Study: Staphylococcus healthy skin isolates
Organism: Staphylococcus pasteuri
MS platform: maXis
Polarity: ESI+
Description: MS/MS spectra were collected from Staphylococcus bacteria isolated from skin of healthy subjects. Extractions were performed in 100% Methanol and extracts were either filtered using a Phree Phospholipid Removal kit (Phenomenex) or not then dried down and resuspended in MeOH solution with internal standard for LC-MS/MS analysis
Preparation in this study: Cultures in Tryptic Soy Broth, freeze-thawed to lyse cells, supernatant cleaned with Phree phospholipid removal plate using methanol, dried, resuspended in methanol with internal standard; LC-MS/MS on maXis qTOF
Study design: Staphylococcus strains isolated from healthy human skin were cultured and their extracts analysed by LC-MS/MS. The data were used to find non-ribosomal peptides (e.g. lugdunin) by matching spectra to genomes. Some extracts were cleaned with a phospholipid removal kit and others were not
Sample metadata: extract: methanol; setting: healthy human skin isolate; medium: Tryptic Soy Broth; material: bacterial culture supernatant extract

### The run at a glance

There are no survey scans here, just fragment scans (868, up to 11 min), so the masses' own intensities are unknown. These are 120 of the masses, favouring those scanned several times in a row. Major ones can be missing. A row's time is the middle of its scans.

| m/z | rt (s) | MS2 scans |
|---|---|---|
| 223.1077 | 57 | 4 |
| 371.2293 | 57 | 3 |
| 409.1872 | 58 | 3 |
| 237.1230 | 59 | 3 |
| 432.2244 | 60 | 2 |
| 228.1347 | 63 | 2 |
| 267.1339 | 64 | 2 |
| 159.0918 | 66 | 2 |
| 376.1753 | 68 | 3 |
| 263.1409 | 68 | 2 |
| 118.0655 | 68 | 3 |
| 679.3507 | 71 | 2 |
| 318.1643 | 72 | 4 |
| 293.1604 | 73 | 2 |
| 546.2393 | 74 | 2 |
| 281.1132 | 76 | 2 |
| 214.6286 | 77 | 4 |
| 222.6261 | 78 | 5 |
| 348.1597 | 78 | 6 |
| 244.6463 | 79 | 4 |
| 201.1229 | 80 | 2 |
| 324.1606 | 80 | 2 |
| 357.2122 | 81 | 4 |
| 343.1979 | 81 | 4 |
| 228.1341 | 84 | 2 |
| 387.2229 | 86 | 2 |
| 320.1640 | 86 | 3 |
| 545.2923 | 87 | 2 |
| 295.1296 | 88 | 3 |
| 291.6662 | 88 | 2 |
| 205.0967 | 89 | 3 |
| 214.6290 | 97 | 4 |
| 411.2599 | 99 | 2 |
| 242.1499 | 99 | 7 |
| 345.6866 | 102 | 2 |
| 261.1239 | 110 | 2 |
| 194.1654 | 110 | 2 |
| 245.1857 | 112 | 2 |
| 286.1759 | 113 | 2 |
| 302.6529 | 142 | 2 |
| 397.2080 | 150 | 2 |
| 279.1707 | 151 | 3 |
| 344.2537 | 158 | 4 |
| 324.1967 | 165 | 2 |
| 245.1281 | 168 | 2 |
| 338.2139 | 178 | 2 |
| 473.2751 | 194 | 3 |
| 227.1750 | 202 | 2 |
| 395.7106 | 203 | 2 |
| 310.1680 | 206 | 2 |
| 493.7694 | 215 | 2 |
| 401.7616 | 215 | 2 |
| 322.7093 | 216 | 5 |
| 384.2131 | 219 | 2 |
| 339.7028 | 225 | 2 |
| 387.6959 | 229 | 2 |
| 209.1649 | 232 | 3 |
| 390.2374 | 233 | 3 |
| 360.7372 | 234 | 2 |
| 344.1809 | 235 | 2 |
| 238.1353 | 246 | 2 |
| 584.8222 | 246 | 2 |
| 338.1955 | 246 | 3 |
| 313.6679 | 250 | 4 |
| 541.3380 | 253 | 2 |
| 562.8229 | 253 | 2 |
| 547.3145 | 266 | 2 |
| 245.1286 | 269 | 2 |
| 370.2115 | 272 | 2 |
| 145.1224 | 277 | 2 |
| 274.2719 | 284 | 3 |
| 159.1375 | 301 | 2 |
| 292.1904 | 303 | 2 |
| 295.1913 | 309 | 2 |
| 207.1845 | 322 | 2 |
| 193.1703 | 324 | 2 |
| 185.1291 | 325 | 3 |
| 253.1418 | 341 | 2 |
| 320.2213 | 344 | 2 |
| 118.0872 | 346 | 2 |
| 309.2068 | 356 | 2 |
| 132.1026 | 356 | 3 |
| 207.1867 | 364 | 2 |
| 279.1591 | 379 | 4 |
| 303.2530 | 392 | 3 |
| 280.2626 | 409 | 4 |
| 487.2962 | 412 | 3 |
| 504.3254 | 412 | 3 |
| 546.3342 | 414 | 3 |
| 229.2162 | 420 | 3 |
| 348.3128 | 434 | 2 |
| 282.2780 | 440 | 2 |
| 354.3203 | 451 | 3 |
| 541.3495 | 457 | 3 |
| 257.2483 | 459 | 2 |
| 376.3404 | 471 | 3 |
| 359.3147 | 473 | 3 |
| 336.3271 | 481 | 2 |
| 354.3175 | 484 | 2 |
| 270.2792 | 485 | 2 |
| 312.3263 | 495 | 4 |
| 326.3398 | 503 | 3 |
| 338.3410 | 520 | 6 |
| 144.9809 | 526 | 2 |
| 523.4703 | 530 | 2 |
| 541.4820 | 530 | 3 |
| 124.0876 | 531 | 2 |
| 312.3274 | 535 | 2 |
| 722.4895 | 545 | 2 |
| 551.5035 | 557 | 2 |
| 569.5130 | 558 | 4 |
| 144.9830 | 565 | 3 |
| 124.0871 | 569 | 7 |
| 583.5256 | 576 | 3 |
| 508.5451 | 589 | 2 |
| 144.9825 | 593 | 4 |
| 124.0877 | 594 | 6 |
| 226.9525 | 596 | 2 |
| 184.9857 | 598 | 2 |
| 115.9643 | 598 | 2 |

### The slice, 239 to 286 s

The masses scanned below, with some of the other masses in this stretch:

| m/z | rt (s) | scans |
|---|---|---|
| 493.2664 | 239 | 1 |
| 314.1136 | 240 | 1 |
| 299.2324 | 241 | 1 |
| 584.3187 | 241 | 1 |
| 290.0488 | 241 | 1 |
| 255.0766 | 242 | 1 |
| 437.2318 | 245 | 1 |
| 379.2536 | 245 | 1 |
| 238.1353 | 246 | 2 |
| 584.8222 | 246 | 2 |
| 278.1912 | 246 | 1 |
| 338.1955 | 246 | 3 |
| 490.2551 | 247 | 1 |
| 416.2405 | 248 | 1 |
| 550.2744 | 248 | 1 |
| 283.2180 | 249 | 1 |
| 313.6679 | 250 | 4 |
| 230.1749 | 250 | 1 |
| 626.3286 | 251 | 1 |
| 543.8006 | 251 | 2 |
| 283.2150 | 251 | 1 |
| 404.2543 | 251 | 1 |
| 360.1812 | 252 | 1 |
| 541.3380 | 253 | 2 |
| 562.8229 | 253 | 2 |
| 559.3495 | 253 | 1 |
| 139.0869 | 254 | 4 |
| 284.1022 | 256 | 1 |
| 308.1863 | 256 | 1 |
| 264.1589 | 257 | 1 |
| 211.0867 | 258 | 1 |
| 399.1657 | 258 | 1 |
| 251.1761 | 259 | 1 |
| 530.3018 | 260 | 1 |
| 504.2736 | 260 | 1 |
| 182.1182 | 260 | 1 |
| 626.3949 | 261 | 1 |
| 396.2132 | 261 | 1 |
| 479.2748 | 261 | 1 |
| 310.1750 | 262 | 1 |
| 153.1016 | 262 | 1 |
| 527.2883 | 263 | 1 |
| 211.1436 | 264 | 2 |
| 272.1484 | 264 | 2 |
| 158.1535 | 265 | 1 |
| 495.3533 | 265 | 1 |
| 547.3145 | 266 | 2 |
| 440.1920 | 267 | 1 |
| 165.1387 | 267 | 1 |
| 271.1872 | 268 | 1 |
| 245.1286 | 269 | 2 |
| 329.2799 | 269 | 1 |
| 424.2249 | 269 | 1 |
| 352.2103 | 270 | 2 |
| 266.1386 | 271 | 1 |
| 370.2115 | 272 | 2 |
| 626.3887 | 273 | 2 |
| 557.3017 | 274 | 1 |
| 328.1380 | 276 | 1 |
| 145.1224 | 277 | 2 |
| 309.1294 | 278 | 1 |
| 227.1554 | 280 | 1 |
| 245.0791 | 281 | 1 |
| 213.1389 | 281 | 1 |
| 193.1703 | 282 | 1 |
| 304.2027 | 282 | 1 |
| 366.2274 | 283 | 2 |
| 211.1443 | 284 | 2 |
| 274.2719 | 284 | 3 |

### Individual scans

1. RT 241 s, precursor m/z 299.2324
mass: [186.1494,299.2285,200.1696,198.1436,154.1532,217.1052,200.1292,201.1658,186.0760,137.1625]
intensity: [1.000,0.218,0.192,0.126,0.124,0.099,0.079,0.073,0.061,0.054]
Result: Candidate ion formulas, none certain: C16H31N2O3+ 0.28. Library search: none.

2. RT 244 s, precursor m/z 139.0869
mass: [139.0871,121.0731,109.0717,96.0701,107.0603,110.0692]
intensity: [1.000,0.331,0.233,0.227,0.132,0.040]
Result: Tentative composition C7H11N2O+.

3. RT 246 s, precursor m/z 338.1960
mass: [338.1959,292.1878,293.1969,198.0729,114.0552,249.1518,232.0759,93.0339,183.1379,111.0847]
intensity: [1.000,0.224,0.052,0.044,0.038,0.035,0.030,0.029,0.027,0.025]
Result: Tentative composition C18H28NO5+. This scan alone may not settle the call.
Peak assignments: 93.0339 C6H5O+; 114.0552 C5H8NO2+; 183.1379 C11H19O2+; 292.1878 C17H26NO3+ loss of CH2O2; 338.1959 C18H28NO5+ (precursor)

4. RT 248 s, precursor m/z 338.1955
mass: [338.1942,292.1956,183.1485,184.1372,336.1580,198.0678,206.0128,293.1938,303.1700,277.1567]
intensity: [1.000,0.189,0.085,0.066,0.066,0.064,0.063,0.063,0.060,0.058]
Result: Tentative composition C18H28NO5+. This scan alone may not settle the call.

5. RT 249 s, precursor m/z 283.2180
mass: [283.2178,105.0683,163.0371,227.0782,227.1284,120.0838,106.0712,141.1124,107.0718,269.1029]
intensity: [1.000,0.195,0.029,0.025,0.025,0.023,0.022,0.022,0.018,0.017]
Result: Candidate ion formulas, none certain: C19H27N2+ 0.15. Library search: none.

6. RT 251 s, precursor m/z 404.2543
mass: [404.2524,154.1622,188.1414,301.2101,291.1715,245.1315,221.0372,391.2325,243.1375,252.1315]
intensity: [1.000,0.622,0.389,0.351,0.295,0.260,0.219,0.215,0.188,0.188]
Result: No confident formula. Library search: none.

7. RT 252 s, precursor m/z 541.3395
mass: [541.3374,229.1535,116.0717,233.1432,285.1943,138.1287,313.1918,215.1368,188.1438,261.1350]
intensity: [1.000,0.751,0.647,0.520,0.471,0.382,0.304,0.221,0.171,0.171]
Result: Fragments with one fitting formula: 138.1287 C9H16N+, 116.0717 C5H10NO2+. No confident formula. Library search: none.

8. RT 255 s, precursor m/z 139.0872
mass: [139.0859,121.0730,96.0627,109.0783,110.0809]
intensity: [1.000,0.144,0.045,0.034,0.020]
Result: The ion is C7H11N2O+. This scan alone may not settle the call.

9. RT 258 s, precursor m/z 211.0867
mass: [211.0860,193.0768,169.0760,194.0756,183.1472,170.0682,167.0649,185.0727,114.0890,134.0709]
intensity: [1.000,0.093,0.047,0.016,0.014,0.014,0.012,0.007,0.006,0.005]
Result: Tentatively 1-acetyl beta carboline, CC(=O)c1nccc2c1[nH]c1ccccc12 (C13H10N2O, [M+H]+).
Chance of each structure for C13H10N2O [M+H]+: 1-acetyl beta carboline, CC(=O)c1nccc2c1[nH]c1ccccc12 56%; something else 44%
Peak assignments: 169.0760 C11H9N2+ loss of C2H2O; 185.0727 C11H9N2O+ loss of C2H2; 193.0768 C13H9N2+ loss of H2O; 211.0860 C13H11N2O+ (precursor)

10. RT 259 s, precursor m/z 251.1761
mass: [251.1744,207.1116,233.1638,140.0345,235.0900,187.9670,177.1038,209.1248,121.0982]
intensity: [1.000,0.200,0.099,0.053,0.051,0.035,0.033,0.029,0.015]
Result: Candidate ion formulas, none certain: C14H23N2O2+ 0.67. The first would be C14H22N2O2 as [M+H]+. If C14H23N2O2+: fragments: 233.1638 C14H21N2O+, 207.1116 C11H15N2O2+, 177.1038 C10H13N2O+, 121.0982 C4H13N2O2+. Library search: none.

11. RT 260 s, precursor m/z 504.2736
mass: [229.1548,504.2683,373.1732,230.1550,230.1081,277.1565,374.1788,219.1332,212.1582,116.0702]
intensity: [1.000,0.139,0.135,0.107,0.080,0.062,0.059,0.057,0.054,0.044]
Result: Tentative composition C26H38N3O7+. This scan alone may not settle the call.
Chance of each structure for C26H37N3O7 [M+H]+: CCC(C)C(NC(=O)C1CCCN1C(=O)C(NC(=O)c1ccccc1OC(C)=O)C(C)CC)C(=O)O 12%; something else 88%
Peak assignments: 116.0702 C5H10NO2+; 219.1332 C9H19N2O4+; 229.1548 C11H21N2O3+; 230.1550 C15H20NO+; 373.1732 C20H25N2O5+; 504.2683 C26H38N3O7+ (precursor)

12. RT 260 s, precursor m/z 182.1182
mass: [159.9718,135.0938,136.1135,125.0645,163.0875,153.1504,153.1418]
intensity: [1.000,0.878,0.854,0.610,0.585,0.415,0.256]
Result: Tentative composition C10H16NO2+. This scan alone may not settle the call.

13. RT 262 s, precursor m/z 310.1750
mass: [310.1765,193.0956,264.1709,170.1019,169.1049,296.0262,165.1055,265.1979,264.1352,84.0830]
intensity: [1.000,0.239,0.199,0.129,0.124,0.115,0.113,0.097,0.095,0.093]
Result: Tentative composition C15H24N3O4+. This ion alone may not settle the call.

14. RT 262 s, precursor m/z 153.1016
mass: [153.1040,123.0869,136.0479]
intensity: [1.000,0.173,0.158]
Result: The ion is C8H13N2O+. This scan alone may not settle the call.

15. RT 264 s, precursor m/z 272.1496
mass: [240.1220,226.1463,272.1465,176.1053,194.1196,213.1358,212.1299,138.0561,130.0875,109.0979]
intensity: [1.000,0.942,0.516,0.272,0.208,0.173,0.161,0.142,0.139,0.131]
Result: Tentative composition C13H22NO5+.
Peak assignments: 130.0875 C6H12NO2+; 138.0561 C7H8NO2+; 176.1053 C11H14NO+; 212.1299 C11H18NO3+ loss of C2H4O2; 240.1220 C12H18NO4+ loss of CH4O; 272.1465 C13H22NO5+ (precursor)

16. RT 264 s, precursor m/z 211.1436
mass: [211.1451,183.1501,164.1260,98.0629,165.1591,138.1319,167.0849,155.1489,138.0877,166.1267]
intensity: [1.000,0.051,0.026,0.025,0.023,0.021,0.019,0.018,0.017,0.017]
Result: Tentative composition C11H19N2O2+.

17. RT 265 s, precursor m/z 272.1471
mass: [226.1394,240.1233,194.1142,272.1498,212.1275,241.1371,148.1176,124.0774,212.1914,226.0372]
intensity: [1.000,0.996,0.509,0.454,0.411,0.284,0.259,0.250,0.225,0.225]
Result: Tentative composition C13H22NO5+. This scan alone may not settle the call.

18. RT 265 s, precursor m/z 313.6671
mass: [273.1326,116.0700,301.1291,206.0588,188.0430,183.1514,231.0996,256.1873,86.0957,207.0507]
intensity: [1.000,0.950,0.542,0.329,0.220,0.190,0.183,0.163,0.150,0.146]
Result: Fragments with one fitting formula: 86.0957 C5H12N+. Often a marker: 86.0957 (leucine or isoleucine immonium); isomers are possible. No confident formula. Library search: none.

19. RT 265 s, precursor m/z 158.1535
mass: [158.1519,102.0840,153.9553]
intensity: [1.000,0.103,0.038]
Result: The ion is C9H20NO+. This scan alone may not settle the call.

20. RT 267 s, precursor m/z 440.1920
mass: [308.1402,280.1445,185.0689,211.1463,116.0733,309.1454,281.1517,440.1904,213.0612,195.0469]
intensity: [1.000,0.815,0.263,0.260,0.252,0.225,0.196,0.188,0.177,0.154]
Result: Ion C22H26N5O5+, likely [M+H]+ of C22H25N5O5; structure open. This scan alone may not settle the call.
Chance of each structure for C22H25N5O5 [M+H]+: CC(C)CC(NC(=O)c1cc2c(cn1)[nH]c1ccccc12)C(=O)NC(CC(N)=O)C(=O)O (in silico) 13%; something else 87%
Peak assignments: 213.0612 C7H9N4O4+; 280.1445 C17H18N3O+; 308.1402 C18H18N3O2+; 440.1904 C22H26N5O5+ (precursor)

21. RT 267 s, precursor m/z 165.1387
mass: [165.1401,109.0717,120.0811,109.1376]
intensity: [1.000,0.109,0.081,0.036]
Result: Tentative composition C10H17N2+.

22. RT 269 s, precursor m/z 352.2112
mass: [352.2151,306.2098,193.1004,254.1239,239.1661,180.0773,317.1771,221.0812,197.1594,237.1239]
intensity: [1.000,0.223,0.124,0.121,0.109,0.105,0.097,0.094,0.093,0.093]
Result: Tentative composition C19H30NO5+.

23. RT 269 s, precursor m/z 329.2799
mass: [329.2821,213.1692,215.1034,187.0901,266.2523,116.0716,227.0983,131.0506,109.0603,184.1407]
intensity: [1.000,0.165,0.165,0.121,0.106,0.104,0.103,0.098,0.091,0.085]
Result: Tentative composition C18H37N2O3+. This scan alone may not settle the call.

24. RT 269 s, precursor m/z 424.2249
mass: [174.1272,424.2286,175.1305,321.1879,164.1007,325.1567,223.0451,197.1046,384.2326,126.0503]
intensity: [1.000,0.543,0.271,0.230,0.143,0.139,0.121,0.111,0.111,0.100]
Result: Candidate ion formulas, none certain: C21H34N3O4S+ 0.09. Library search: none.

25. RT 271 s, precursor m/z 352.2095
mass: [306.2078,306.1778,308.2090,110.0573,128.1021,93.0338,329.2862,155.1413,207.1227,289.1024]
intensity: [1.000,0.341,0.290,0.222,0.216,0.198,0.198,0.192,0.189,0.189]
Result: Tentative composition C19H30NO5+.

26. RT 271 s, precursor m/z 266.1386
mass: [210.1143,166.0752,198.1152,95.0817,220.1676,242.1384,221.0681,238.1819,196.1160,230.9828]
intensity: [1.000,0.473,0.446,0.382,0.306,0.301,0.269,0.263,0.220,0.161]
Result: Ion C12H21NNaO4+, likely [M+Na]+ of C12H21NO4; structure open. This ion alone may not settle the call.
Peak assignments: 210.1143 C11H16NO3+

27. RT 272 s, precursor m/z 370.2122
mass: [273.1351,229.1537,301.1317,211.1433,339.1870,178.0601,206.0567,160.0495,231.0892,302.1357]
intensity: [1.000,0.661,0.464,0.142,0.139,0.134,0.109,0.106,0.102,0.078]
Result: Candidate ion formulas, none certain: C21H28N3O3+ 0.18. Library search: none.

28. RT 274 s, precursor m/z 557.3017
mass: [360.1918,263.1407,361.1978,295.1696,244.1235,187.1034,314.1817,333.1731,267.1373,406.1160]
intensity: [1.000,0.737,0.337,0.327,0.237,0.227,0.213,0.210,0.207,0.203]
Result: Tentative composition C29H41N4O7+. This scan alone may not settle the call.
Peak assignments: 267.1373 C18H19O2+; 295.1696 C20H23O2+

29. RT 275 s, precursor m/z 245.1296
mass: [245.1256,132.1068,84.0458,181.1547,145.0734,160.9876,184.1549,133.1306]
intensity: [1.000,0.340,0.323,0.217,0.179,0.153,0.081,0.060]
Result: Tentative composition C14H17N2O2+. This scan alone may not settle the call.

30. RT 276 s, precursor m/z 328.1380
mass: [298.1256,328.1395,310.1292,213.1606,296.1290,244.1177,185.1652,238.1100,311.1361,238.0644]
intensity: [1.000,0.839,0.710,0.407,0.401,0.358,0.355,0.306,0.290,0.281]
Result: Precursor loses H2O to 310.1292, CH2O to 298.1256. No confident formula. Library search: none.

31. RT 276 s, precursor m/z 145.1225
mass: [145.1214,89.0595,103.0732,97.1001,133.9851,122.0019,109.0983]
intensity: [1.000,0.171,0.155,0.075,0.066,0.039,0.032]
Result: The ion is C8H17O2+. This scan alone may not settle the call.

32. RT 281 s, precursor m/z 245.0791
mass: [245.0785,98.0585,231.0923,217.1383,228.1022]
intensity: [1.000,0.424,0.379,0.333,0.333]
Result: Tentative composition C12H14NaO4+. This ion alone may not settle the call.

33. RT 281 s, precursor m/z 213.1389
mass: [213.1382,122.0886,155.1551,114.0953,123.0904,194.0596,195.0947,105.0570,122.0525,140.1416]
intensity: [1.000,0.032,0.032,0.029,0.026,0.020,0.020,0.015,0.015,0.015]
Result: Tentative composition C14H17N2+. This scan alone may not settle the call.

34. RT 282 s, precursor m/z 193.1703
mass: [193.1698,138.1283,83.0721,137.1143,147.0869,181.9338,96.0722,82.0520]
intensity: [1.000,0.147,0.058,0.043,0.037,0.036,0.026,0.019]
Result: Tentative composition C12H21N2+. This scan alone may not settle the call.
Peak assignments: 138.1283 C9H16N+ loss of C3H5N; 193.1698 C12H21N2+ (precursor)

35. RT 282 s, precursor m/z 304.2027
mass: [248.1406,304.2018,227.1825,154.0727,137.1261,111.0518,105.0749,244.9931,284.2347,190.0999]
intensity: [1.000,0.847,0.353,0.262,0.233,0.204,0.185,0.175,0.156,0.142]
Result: Tentative composition C17H26N3O2+. This scan alone may not settle the call.

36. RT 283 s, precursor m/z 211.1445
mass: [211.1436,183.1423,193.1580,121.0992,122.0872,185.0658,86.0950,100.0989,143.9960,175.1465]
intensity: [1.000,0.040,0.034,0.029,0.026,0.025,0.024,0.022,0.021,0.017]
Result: Tentative composition C11H19N2O2+. This scan alone may not settle the call.

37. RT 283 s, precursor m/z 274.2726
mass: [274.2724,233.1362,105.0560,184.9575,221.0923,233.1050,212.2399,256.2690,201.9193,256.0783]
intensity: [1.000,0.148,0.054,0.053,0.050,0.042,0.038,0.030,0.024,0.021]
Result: Tentative composition C16H36NO2+. This scan alone may not settle the call.

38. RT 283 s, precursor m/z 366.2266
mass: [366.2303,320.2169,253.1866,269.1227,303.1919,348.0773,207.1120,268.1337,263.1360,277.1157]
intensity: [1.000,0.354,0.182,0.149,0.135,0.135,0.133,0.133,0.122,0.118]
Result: Tentative composition C20H32NO5+.

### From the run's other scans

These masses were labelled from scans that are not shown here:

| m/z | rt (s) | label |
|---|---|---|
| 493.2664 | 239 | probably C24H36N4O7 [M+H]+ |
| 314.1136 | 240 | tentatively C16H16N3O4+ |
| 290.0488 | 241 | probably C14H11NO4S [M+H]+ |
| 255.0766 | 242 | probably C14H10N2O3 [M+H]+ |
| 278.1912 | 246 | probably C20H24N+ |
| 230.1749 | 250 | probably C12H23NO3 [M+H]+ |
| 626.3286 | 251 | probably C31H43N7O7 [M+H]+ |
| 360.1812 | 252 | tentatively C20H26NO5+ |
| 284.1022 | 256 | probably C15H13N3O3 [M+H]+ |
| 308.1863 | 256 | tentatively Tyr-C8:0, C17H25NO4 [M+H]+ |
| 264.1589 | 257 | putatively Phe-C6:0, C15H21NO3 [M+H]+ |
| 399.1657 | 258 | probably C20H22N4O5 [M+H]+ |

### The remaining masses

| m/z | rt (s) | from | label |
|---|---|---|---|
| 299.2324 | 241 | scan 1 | unknown |
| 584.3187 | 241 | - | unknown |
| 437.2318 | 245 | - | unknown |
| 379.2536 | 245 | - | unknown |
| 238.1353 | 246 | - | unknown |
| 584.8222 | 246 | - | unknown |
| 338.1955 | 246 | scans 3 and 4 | tentatively C18H28NO5+ |
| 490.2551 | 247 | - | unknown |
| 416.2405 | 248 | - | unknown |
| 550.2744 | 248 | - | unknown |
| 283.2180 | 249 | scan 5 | unknown |
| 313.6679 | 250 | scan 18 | unknown |
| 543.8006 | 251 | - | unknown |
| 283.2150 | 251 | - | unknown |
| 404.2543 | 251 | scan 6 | unknown |
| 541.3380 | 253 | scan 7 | unknown |
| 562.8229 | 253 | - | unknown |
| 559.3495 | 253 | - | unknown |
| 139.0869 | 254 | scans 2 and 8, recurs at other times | tentatively C7H11N2O+ (perhaps background, or a peak's tail) |
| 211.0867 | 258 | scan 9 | tentatively 1-acetyl beta carboline, C13H10N2O [M+H]+ |
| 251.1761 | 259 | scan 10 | unknown |
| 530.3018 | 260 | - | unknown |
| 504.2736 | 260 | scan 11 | tentatively C26H38N3O7+ |
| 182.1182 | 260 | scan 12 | tentatively C10H16NO2+ |
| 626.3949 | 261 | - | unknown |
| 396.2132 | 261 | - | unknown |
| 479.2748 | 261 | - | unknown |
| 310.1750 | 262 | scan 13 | tentatively C15H24N3O4+ |
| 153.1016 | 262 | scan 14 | probably C8H13N2O+ |
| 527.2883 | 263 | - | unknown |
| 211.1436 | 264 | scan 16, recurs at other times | tentatively C11H19N2O2+ (perhaps background, or a peak's tail) |
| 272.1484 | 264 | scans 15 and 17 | tentatively C13H22NO5+ |
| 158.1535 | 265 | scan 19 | probably C9H20NO+ |
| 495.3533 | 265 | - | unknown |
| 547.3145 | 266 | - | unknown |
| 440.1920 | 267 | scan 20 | probably C22H25N5O5 [M+H]+ |
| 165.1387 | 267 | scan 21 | tentatively C10H17N2+ |
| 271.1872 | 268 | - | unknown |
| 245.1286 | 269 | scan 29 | tentatively C14H17N2O2+ |
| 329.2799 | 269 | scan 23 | tentatively C18H37N2O3+ |
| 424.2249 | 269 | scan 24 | unknown |
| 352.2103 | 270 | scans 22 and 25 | tentatively C19H30NO5+ |
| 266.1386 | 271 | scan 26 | probably C12H21NO4 [M+Na]+ |
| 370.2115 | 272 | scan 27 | unknown |
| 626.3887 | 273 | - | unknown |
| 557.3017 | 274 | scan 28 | tentatively C29H41N4O7+ |
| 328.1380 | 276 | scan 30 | unknown |
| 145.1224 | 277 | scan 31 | probably C8H17O2+ |
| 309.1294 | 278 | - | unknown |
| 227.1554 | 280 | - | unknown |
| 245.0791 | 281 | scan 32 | tentatively C12H14NaO4+ |
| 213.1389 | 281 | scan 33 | tentatively C14H17N2+ |
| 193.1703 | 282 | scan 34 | tentatively C12H21N2+ |
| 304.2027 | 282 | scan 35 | tentatively C17H26N3O2+ |
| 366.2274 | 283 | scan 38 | tentatively C20H32NO5+ |
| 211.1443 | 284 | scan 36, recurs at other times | tentatively C11H19N2O2+ (perhaps background, or a peak's tail) |
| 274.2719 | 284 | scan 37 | tentatively C16H36NO2+ |